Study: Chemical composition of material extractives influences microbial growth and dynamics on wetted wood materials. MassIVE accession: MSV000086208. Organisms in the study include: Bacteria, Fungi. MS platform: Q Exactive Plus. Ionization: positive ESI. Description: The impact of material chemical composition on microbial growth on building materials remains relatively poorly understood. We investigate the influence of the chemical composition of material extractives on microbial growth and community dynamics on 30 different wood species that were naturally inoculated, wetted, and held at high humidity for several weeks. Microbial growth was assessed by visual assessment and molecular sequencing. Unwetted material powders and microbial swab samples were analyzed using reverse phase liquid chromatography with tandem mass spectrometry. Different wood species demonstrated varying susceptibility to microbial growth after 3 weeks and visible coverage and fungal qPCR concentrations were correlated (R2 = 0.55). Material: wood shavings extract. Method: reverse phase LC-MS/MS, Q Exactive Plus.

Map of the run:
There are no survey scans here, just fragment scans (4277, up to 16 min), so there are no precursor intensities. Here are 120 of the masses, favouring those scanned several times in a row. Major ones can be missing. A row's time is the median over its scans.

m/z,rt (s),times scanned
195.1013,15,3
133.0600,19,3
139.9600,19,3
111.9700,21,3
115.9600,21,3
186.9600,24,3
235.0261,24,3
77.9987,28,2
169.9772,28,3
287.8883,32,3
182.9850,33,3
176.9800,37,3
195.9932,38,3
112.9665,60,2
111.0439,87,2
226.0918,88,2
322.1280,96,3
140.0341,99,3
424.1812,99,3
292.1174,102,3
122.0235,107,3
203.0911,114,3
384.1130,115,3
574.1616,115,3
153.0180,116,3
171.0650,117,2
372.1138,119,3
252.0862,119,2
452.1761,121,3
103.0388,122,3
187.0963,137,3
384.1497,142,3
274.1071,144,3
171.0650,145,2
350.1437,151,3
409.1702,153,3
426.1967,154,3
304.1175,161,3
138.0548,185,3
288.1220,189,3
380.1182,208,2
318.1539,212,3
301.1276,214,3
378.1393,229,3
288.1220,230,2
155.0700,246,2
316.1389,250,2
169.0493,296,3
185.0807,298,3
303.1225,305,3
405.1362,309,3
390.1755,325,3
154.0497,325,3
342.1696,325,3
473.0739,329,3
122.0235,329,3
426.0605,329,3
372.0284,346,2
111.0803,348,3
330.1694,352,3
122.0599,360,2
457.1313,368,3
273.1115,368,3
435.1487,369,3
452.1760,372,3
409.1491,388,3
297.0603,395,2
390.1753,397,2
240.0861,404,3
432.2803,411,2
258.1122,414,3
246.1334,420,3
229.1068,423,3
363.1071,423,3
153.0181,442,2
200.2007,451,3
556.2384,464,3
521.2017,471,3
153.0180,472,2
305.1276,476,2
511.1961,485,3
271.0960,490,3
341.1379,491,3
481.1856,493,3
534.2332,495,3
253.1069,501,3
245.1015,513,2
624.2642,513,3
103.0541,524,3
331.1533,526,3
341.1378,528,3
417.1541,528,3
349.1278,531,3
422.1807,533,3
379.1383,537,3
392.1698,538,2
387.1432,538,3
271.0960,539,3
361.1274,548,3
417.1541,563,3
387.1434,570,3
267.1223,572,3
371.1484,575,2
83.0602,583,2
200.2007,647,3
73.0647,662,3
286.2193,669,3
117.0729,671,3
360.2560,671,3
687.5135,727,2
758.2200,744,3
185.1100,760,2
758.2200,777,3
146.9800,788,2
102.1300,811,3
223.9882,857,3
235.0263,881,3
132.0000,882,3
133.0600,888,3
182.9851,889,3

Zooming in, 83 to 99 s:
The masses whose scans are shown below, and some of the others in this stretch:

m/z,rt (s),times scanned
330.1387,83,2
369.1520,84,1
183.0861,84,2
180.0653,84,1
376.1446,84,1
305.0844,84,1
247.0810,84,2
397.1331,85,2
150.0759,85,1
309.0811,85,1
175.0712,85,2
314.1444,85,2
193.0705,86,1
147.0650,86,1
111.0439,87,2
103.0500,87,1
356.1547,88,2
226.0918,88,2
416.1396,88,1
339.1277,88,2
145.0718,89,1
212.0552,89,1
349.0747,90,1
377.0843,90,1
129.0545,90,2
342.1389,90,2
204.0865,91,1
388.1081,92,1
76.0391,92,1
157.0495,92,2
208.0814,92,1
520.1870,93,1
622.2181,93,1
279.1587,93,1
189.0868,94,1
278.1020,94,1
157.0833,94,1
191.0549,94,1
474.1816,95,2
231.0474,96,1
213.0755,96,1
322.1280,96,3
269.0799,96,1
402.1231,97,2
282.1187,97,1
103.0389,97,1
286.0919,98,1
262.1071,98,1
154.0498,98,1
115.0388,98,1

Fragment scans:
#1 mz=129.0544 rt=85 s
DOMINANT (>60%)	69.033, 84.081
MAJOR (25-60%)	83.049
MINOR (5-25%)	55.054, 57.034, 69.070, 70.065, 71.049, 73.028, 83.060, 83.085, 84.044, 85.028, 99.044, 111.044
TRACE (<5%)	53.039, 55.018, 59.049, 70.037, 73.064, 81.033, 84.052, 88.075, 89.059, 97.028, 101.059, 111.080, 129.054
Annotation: Losses from the precursor: H2O to 111.044, CH2O2 to 83.049, C2H4O2 to 69.033, C2H2O3 to 55.054. Small ions: 111.044 C6H7O2+, 99.044 C5H7O2+, 85.028 C4H5O2+, 84.044 C4H6NO+, 83.060 C4H7N2+, 83.049 C5H7O+, 73.028 C3H5O2+, 71.049 C4H7O+, 69.070 C5H9+, 69.033 C4H5O+, 57.034 C3H5O+, 55.054 C4H7+. No confident formula. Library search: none.

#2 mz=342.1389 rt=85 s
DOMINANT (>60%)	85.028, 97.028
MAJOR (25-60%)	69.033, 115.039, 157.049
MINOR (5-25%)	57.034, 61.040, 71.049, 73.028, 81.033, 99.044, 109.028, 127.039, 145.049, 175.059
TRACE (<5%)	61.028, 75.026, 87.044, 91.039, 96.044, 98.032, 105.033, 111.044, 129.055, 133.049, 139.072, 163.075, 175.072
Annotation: Ion C12H24NO10+, likely [M+NH4]+ of C12H20O10; structure open. Estimated probability 0.98.
Annotated peaks: 175.059 C7H11O5+; 163.075 C10H11O2+; 157.049 C7H9O4+; 145.049 C6H9O4+; 133.049 C5H9O4+; 127.039 C6H7O3+; 115.039 C5H7O3+; 109.028 C6H5O2+; 99.044 C5H7O2+; 97.028 C5H5O2+; 85.028 C4H5O2+; 81.033 C5H5O+; 73.028 C3H5O2+; 71.049 C4H7O+; 69.033 C4H5O+; 61.028 C2H5O2+; 57.034 C3H5O+

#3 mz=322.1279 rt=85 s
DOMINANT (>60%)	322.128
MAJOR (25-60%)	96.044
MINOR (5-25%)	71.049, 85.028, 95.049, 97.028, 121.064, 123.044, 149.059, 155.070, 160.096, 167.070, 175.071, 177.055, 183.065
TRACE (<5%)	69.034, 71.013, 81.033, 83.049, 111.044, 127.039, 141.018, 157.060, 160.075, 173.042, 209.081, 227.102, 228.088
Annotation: Ion formula C16H20NO6+; adduct and structure open. Estimated probability 0.99.
Annotated peaks: 322.128 precursor; 209.081 C11H13O4+; 183.065 C9H11O4+; 177.055 C10H9O3+; 167.070 C9H11O3+; 160.096 C7H14NO3+; 160.075 C10H10NO+; 155.070 C8H11O3+; 149.059 C9H9O2+; 141.018 C6H5O4+; 127.039 C6H7O3+; 123.044 C7H7O2+; 121.064 C8H9O+; 111.044 C6H7O2+; 97.028 C5H5O2+; 96.044 C5H6NO+; 95.049 C6H7O+; 85.028 C4H5O2+; 83.049 C5H7O+; 81.033 C5H5O+; 71.049 C4H7O+; 71.013 C3H3O2+; 69.034 C4H5O+

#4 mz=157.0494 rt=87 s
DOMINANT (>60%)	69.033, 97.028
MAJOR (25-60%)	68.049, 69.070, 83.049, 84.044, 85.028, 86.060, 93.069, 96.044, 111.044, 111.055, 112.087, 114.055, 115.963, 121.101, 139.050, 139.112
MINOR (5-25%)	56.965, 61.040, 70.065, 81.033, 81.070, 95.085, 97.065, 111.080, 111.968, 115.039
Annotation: Losses from the precursor: C2H2O to 115.039, CH2O2 to 111.044, C2H4O2 to 97.028, C2H2O3 to 83.049. Small ions: 115.039 C5H7O3+, 111.055 C5H7N2O+, 111.044 C6H7O2+, 97.065 C6H9O+, 97.028 C5H5O2+, 96.044 C5H6NO+, 85.028 C4H5O2+, 84.044 C4H6NO+, 83.049 C5H7O+, 81.070 C6H9+, 81.033 C5H5O+, 69.070 C5H9+, 69.033 C4H5O+. Often a marker: 84.044 (glutamate or glutamine fragment); isomers are possible. No confident formula. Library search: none.

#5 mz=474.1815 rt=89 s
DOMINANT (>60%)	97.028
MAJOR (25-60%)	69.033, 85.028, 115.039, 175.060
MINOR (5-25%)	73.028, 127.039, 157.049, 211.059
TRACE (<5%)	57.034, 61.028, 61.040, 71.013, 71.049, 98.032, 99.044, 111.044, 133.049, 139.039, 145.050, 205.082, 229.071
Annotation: Ion C17H32NO14+, likely [M+NH4]+ of C17H28O14; structure open. Estimated probability 0.97.
Annotated peaks: 211.059 C10H11O5+; 175.060 C7H11O5+; 157.049 C7H9O4+; 127.039 C6H7O3+; 115.039 C5H7O3+; 97.028 C5H5O2+; 85.028 C4H5O2+; 73.028 C3H5O2+; 69.033 C4H5O+; 57.034 C3H5O+

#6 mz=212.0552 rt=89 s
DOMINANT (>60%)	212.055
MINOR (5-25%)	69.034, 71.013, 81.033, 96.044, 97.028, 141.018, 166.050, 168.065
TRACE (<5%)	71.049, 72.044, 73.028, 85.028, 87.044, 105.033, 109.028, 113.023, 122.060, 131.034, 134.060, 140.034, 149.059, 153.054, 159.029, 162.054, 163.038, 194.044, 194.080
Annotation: Ion formula C9H10NO5+; adduct and structure open. Estimated probability 0.99.
Annotated peaks: 212.055 precursor; 194.044 C9H8NO4+ (loss of H2O); 168.065 C8H10NO3+ (loss of CO2); 166.050 C8H8NO3+ (loss of CH2O2); 159.029 C6H7O5+ (loss of C3H3N); 153.054 C8H9O3+ (loss of CHNO2); 141.018 C6H5O4+ (loss of C3H5NO); 140.034 C6H6NO3+ (loss of C3H4O2); 134.060 C8H8NO+ (loss of CH2O4); 131.034 C5H7O4+ (loss of C4H3NO); 122.060 C7H8NO+ (loss of C2H2O4); 113.023 C5H5O3+ (loss of C4H5NO2); 109.028 C6H5O2+; 105.033 C7H5O+; 97.028 C5H5O2+; 96.044 C5H6NO+; 87.044 C4H7O2+; 85.028 C4H5O2+; 81.033 C5H5O+; 73.028 C3H5O2+; 72.044 C3H6NO+; 71.049 C4H7O+; 71.013 C3H3O2+; 69.034 C4H5O+

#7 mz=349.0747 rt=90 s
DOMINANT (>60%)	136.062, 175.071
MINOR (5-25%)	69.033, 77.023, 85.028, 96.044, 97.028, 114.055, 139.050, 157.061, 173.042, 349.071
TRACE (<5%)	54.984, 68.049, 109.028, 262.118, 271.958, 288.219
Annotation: Losses from the precursor: C6H8O6 to 173.042. Small ions: 157.061 C6H9N2O3+, 139.050 C6H7N2O2+, 136.062 C5H6N5+, 114.055 C5H8NO2+, 97.028 C5H5O2+, 96.044 C5H6NO+, 85.028 C4H5O2+, 69.033 C4H5O+. Often a marker: 136.062 (protonated adenine); isomers are possible. No confident formula. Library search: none.

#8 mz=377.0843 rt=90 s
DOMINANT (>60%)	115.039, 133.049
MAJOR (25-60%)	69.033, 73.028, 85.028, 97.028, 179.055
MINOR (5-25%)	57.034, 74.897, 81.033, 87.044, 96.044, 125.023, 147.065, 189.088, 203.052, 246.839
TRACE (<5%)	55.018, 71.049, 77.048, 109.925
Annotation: Ion C13H22KO10+, likely [M+K]+ of C13H22O10; structure open. Another ion of the same compound would help confirm this. Estimated probability 0.87.
Annotated peaks: 179.055 C6H11O6+; 147.065 C6H11O4+; 133.049 C5H9O4+; 125.023 C6H5O3+; 115.039 C5H7O3+; 97.028 C5H5O2+; 87.044 C4H7O2+; 85.028 C4H5O2+; 81.033 C5H5O+; 73.028 C3H5O2+; 69.033 C4H5O+; 57.034 C3H5O+; 55.018 C3H3O+

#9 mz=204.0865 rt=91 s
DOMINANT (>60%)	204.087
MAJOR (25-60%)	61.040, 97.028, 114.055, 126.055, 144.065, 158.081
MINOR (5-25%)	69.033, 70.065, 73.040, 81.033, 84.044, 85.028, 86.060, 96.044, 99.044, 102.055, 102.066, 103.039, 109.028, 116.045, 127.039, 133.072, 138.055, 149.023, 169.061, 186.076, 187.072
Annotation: Ion formula C8H14NO5+; adduct and structure open. Estimated probability 1.00.
Annotated peaks: 204.087 precursor; 186.076 C8H12NO4+ (loss of H2O); 158.081 C7H12NO3+ (loss of CH2O2); 144.065 C6H10NO3+ (loss of C2H4O2); 138.055 C7H8NO2+; 127.039 C6H7O3+ (loss of C2H7NO2); 126.055 C6H8NO2+ (loss of C2H6O3); 114.055 C5H8NO2+ (loss of C3H6O3); 109.028 C6H5O2+; 103.039 C4H7O3+; 102.055 C4H8NO2+; 99.044 C5H7O2+; 97.028 C5H5O2+; 96.044 C5H6NO+; 86.060 C4H8NO+; 85.028 C4H5O2+; 84.044 C4H6NO+; 81.033 C5H5O+; 70.065 C4H8N+; 69.033 C4H5O+

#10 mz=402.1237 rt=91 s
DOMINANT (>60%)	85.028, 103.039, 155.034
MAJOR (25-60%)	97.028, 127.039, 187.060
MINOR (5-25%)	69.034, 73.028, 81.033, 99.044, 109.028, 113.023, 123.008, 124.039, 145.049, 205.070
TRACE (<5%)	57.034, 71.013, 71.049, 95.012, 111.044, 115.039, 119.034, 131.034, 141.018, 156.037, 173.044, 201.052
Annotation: Ion C13H24NO13+, likely [M+NH4]+ of C13H20O13; structure open. Estimated probability 0.94.
Annotated peaks: 205.070 C8H13O6+; 187.060 C8H11O5+; 155.034 C7H7O4+; 145.049 C6H9O4+; 127.039 C6H7O3+; 113.023 C5H5O3+; 109.028 C6H5O2+; 103.039 C4H7O3+; 99.044 C5H7O2+; 97.028 C5H5O2+; 85.028 C4H5O2+; 81.033 C5H5O+; 73.028 C3H5O2+; 71.049 C4H7O+; 69.034 C4H5O+; 57.034 C3H5O+

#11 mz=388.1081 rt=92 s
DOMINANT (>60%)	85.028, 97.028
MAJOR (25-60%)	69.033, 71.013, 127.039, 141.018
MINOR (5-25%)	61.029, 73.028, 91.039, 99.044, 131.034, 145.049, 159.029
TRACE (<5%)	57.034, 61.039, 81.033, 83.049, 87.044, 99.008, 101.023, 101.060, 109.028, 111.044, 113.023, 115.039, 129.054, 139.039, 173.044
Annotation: Ion formula C12H22NO13+; adduct and structure open. Estimated probability 0.92.
Annotated peaks: 159.029 C6H7O5+; 145.049 C6H9O4+; 141.018 C6H5O4+; 131.034 C5H7O4+; 127.039 C6H7O3+; 109.028 C6H5O2+; 99.044 C5H7O2+; 97.028 C5H5O2+; 91.039 C3H7O3+; 85.028 C4H5O2+; 73.028 C3H5O2+; 71.013 C3H3O2+; 69.033 C4H5O+; 61.029 C2H5O2+

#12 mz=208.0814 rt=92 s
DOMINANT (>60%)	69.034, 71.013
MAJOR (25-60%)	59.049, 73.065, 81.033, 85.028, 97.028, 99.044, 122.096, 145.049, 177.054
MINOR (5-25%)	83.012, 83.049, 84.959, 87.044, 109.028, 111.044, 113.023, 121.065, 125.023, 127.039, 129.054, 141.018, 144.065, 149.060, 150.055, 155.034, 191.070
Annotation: Ion C7H14NO6+, likely [M+NH4]+ of C7H10O6; structure open. Estimated probability 0.96.
Annotated peaks: 155.034 C7H7O4+ (loss of 2 H2O + NH3); 145.049 C6H9O4+ (loss of CH5NO2); 141.018 C6H5O4+; 129.054 C6H9O3+ (loss of CH5NO3); 127.039 C6H7O3+; 125.023 C6H5O3+; 113.023 C5H5O3+; 111.044 C6H7O2+; 109.028 C6H5O2+; 99.044 C5H7O2+; 97.028 C5H5O2+; 87.044 C4H7O2+; 85.028 C4H5O2+; 83.049 C5H7O+; 83.012 C4H3O2+; 81.033 C5H5O+; 73.065 C4H9O+; 71.013 C3H3O2+; 69.034 C4H5O+; 59.049 C3H7O+

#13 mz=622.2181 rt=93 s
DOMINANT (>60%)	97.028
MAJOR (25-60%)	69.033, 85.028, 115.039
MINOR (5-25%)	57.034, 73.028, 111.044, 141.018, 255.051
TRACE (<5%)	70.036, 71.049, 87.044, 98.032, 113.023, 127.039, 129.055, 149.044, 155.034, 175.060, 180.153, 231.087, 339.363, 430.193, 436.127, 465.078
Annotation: Ion C22H40NO19+, likely [M+NH4]+ of C22H36O19; structure open. Estimated probability 0.98.
Annotated peaks: 149.044 C5H9O5+; 141.018 C6H5O4+; 115.039 C5H7O3+; 111.044 C6H7O2+; 97.028 C5H5O2+; 85.028 C4H5O2+; 73.028 C3H5O2+; 69.033 C4H5O+; 57.034 C3H5O+

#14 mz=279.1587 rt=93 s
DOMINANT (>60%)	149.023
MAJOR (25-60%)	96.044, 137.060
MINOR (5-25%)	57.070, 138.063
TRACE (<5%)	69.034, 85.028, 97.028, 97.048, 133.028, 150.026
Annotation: [M+H]+ of C16H22O4; a weak lead is Dibutyl phthalate, CCCCOC(=O)c1ccccc1C(=O)OCCCC or something close to it. Estimated probability 0.53.
Annotated peaks: 149.023 C8H5O3+; 137.060 C8H9O2+; 57.070 C4H9+

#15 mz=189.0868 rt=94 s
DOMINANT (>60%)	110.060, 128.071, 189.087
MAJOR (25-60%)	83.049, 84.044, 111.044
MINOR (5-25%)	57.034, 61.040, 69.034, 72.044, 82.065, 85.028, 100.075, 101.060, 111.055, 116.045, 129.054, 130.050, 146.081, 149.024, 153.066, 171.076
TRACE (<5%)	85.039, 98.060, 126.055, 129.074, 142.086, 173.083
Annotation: Ion formula C7H13N2O4+; adduct and structure open. Estimated probability 1.00.
Annotated peaks: 189.087 precursor; 171.076 C7H11N2O3+ (loss of H2O); 153.066 C7H9N2O2+ (loss of 2 H2O); 146.081 C6H12NO3+ (loss of HNCO); 130.050 C5H8NO3+ (loss of C2H5NO); 129.054 C6H9O3+ (loss of CH4N2O); 128.071 C6H10NO2+ (loss of CH3NO2); 126.055 C6H8NO2+ (loss of CH5NO2); 111.055 C5H7N2O+ (loss of C2H6O3); 111.044 C6H7O2+ (loss of CH6N2O2); 110.060 C6H8NO+ (loss of CH5NO3); 101.060 C5H9O2+ (loss of C2H4N2O2); 100.075 C5H10NO+ (loss of C2H3NO3); 98.060 C5H8NO+ (loss of C2H5NO3); 85.039 C3H5N2O+; 85.028 C4H5O2+; 84.044 C4H6NO+; 83.049 C5H7O+; 82.065 C5H8N+; 72.044 C3H6NO+; 69.034 C4H5O+; 57.034 C3H5O+

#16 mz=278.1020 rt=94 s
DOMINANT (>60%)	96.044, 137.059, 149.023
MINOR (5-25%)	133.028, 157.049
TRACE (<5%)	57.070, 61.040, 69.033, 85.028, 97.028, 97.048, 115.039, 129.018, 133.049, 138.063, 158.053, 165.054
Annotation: Ion C14H16NO5+, likely [M+H]+ of C14H15NO5; structure open. Estimated probability 0.82.
Annotated peaks: 157.049 C7H9O4+; 149.023 C8H5O3+; 137.059 C8H9O2+; 133.028 C8H5O2+; 115.039 C5H7O3+; 96.044 C5H6NO+

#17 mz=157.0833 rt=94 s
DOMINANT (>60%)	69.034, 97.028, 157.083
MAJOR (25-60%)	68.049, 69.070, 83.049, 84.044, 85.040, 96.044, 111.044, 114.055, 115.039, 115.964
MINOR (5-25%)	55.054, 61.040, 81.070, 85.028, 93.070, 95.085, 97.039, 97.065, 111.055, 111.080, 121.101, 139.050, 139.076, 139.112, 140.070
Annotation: Tentative composition C6H14NaO3+. This scan alone may not settle the call. Some main peaks are unassigned, so the spectrum may be mixed.

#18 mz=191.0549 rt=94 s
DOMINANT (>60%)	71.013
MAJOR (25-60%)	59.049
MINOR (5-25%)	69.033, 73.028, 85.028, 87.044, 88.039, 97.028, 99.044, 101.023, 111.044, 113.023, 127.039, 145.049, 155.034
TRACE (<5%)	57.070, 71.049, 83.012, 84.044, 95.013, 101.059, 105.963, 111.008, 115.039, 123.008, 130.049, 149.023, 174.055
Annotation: Appears at about the same time as scan 12, and together they fit one molecule, C7H10O6, as [M+NH4]+ there and [M+H]+ here. So this ion is probably C7H11O6+.
Annotated peaks: 155.034 C7H7O4+ (loss of 2 H2O); 145.049 C6H9O4+ (loss of CH2O2); 127.039 C6H7O3+ (loss of CH2O2 + H2O); 115.039 C5H7O3+ (loss of C2H4O3); 113.023 C5H5O3+ (loss of C2H6O3); 111.044 C6H7O2+ (loss of CH4O4); 101.023 C4H5O3+ (loss of C3H6O3); 99.044 C5H7O2+ (loss of C2H4O4); 97.028 C5H5O2+ (loss of C2H6O4); 87.044 C4H7O2+; 85.028 C4H5O2+; 83.012 C4H3O2+; 73.028 C3H5O2+; 71.049 C4H7O+; 71.013 C3H3O2+; 69.033 C4H5O+; 59.049 C3H7O+; 57.070 C4H9+

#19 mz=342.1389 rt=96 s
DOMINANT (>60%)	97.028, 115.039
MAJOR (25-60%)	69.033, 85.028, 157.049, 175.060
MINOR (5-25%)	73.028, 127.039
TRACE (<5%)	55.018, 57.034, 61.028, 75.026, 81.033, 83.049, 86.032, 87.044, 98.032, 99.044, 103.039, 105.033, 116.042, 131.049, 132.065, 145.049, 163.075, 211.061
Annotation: Ion C12H24NO10+, likely [M+NH4]+ of C12H20O10; structure open. Estimated probability 0.99. Likely class: Organooxygen compounds.
Annotated peaks: 175.060 C7H11O5+; 157.049 C7H9O4+; 131.049 C9H7O+; 127.039 C6H7O3+; 115.039 C5H7O3+; 97.028 C5H5O2+; 85.028 C4H5O2+; 73.028 C3H5O2+; 69.033 C4H5O+

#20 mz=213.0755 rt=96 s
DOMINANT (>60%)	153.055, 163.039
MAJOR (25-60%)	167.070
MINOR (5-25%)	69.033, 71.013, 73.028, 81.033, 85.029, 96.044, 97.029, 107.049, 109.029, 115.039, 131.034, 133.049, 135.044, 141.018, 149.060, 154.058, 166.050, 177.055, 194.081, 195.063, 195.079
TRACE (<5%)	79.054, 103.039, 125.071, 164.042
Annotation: Ion C10H13O5+, likely [M+H]+ of C10H12O5; structure open. Estimated probability 0.95.
Annotated peaks: 177.055 C10H9O3+ (loss of 2 H2O); 167.070 C9H11O3+ (loss of CH2O2); 163.039 C9H7O3+; 153.055 C8H9O3+ (loss of C2H4O2); 149.060 C9H9O2+ (loss of CH2O2 + H2O); 141.018 C6H5O4+ (loss of C4H8O); 135.044 C8H7O2+ (loss of C2H6O3); 133.049 C5H9O4+ (loss of C5H4O); 131.034 C5H7O4+ (loss of C5H6O); 115.039 C5H7O3+ (loss of C5H6O2); 109.029 C6H5O2+; 107.049 C7H7O+; 97.029 C5H5O2+; 85.029 C4H5O2+; 81.033 C5H5O+; 73.028 C3H5O2+; 71.013 C3H3O2+; 69.033 C4H5O+

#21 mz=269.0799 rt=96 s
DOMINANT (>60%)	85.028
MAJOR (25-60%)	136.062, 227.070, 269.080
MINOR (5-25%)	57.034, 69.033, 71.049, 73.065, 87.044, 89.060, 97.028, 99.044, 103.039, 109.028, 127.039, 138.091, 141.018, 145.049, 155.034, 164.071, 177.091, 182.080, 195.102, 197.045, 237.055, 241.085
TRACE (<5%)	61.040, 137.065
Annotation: Losses from the precursor: CO to 241.085, C2H2O to 227.070. Small ions: 145.049 C6H9O4+, 138.091 C8H12NO+, 136.062 C5H6N5+, 127.039 C6H7O3+, 109.028 C6H5O2+, 103.039 C4H7O3+, 99.044 C5H7O2+, 97.028 C5H5O2+, 89.060 C4H9O2+, 87.044 C4H7O2+, 85.028 C4H5O2+, 73.065 C4H9O+, 71.049 C4H7O+, 69.033 C4H5O+, 57.034 C3H5O+. Often a marker: 136.062 (protonated adenine); isomers are possible. No confident formula. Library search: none.

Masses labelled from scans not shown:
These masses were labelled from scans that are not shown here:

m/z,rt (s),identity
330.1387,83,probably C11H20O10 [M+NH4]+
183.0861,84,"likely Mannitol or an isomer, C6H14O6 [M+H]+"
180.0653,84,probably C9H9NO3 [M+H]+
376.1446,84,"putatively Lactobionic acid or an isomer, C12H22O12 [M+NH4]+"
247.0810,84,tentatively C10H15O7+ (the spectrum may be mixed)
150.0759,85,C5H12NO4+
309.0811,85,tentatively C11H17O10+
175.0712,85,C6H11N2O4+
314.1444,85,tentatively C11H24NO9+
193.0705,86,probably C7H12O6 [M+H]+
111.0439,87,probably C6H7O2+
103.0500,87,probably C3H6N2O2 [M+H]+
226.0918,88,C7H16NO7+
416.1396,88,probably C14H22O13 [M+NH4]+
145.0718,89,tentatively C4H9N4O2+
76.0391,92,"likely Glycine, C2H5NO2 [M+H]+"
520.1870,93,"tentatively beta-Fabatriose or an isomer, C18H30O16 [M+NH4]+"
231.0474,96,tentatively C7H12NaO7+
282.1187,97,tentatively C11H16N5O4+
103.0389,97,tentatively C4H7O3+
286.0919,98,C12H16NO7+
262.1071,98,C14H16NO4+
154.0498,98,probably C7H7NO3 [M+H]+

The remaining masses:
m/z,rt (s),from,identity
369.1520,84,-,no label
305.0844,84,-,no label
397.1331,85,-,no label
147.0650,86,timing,probably [M+H-2H2O]+ of the molecule that gives 183.0861 (likely Mannitol or an isomer)
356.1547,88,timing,probably [M+NH4]+ of the molecule that gives 377.0843 (C13H22O10)
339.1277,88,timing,probably [M+H]+ of the molecule that gives 377.0843 (C13H22O10)
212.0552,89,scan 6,C9H10NO5+
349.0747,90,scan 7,no label
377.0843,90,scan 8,probably C13H22O10 [M+K]+
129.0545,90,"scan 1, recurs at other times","no label (perhaps background, or a peak's tail)"
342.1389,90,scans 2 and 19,probably C12H20O10 [M+NH4]+
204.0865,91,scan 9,C8H14NO5+
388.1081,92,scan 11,C12H22NO13+
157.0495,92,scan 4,no label
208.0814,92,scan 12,probably C7H10O6 [M+NH4]+
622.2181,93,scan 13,probably C22H36O19 [M+NH4]+
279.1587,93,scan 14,"tentatively Dibutyl phthalate or an isomer, C16H22O4 [M+H]+, usually a lab contaminant"
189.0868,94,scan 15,C7H13N2O4+
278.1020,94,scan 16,probably C14H15NO5 [M+H]+
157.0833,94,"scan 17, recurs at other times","tentatively C6H14NaO3+ (the spectrum may be mixed) (perhaps background, or a peak's tail)"
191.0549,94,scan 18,C7H11O6+
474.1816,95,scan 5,probably C17H28O14 [M+NH4]+
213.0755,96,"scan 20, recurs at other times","probably C10H12O5 [M+H]+ (perhaps background, or a peak's tail)"
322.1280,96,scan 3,C16H20NO6+
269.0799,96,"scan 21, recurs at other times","no label (perhaps background, or a peak's tail)"
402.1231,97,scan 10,probably C13H20O13 [M+NH4]+
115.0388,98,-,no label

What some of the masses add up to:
- At 84 s, 2 masses probably come from one molecule, likely Mannitol or an isomer (C6H14O6): 183.0861 [M+H]+ and 147.0650 [M+H-2H2O]+.
- At 90 s, 3 masses probably come from one molecule, C13H22O10: 377.0843 [M+K]+, 339.1277 [M+H]+ and 356.1547 [M+NH4]+.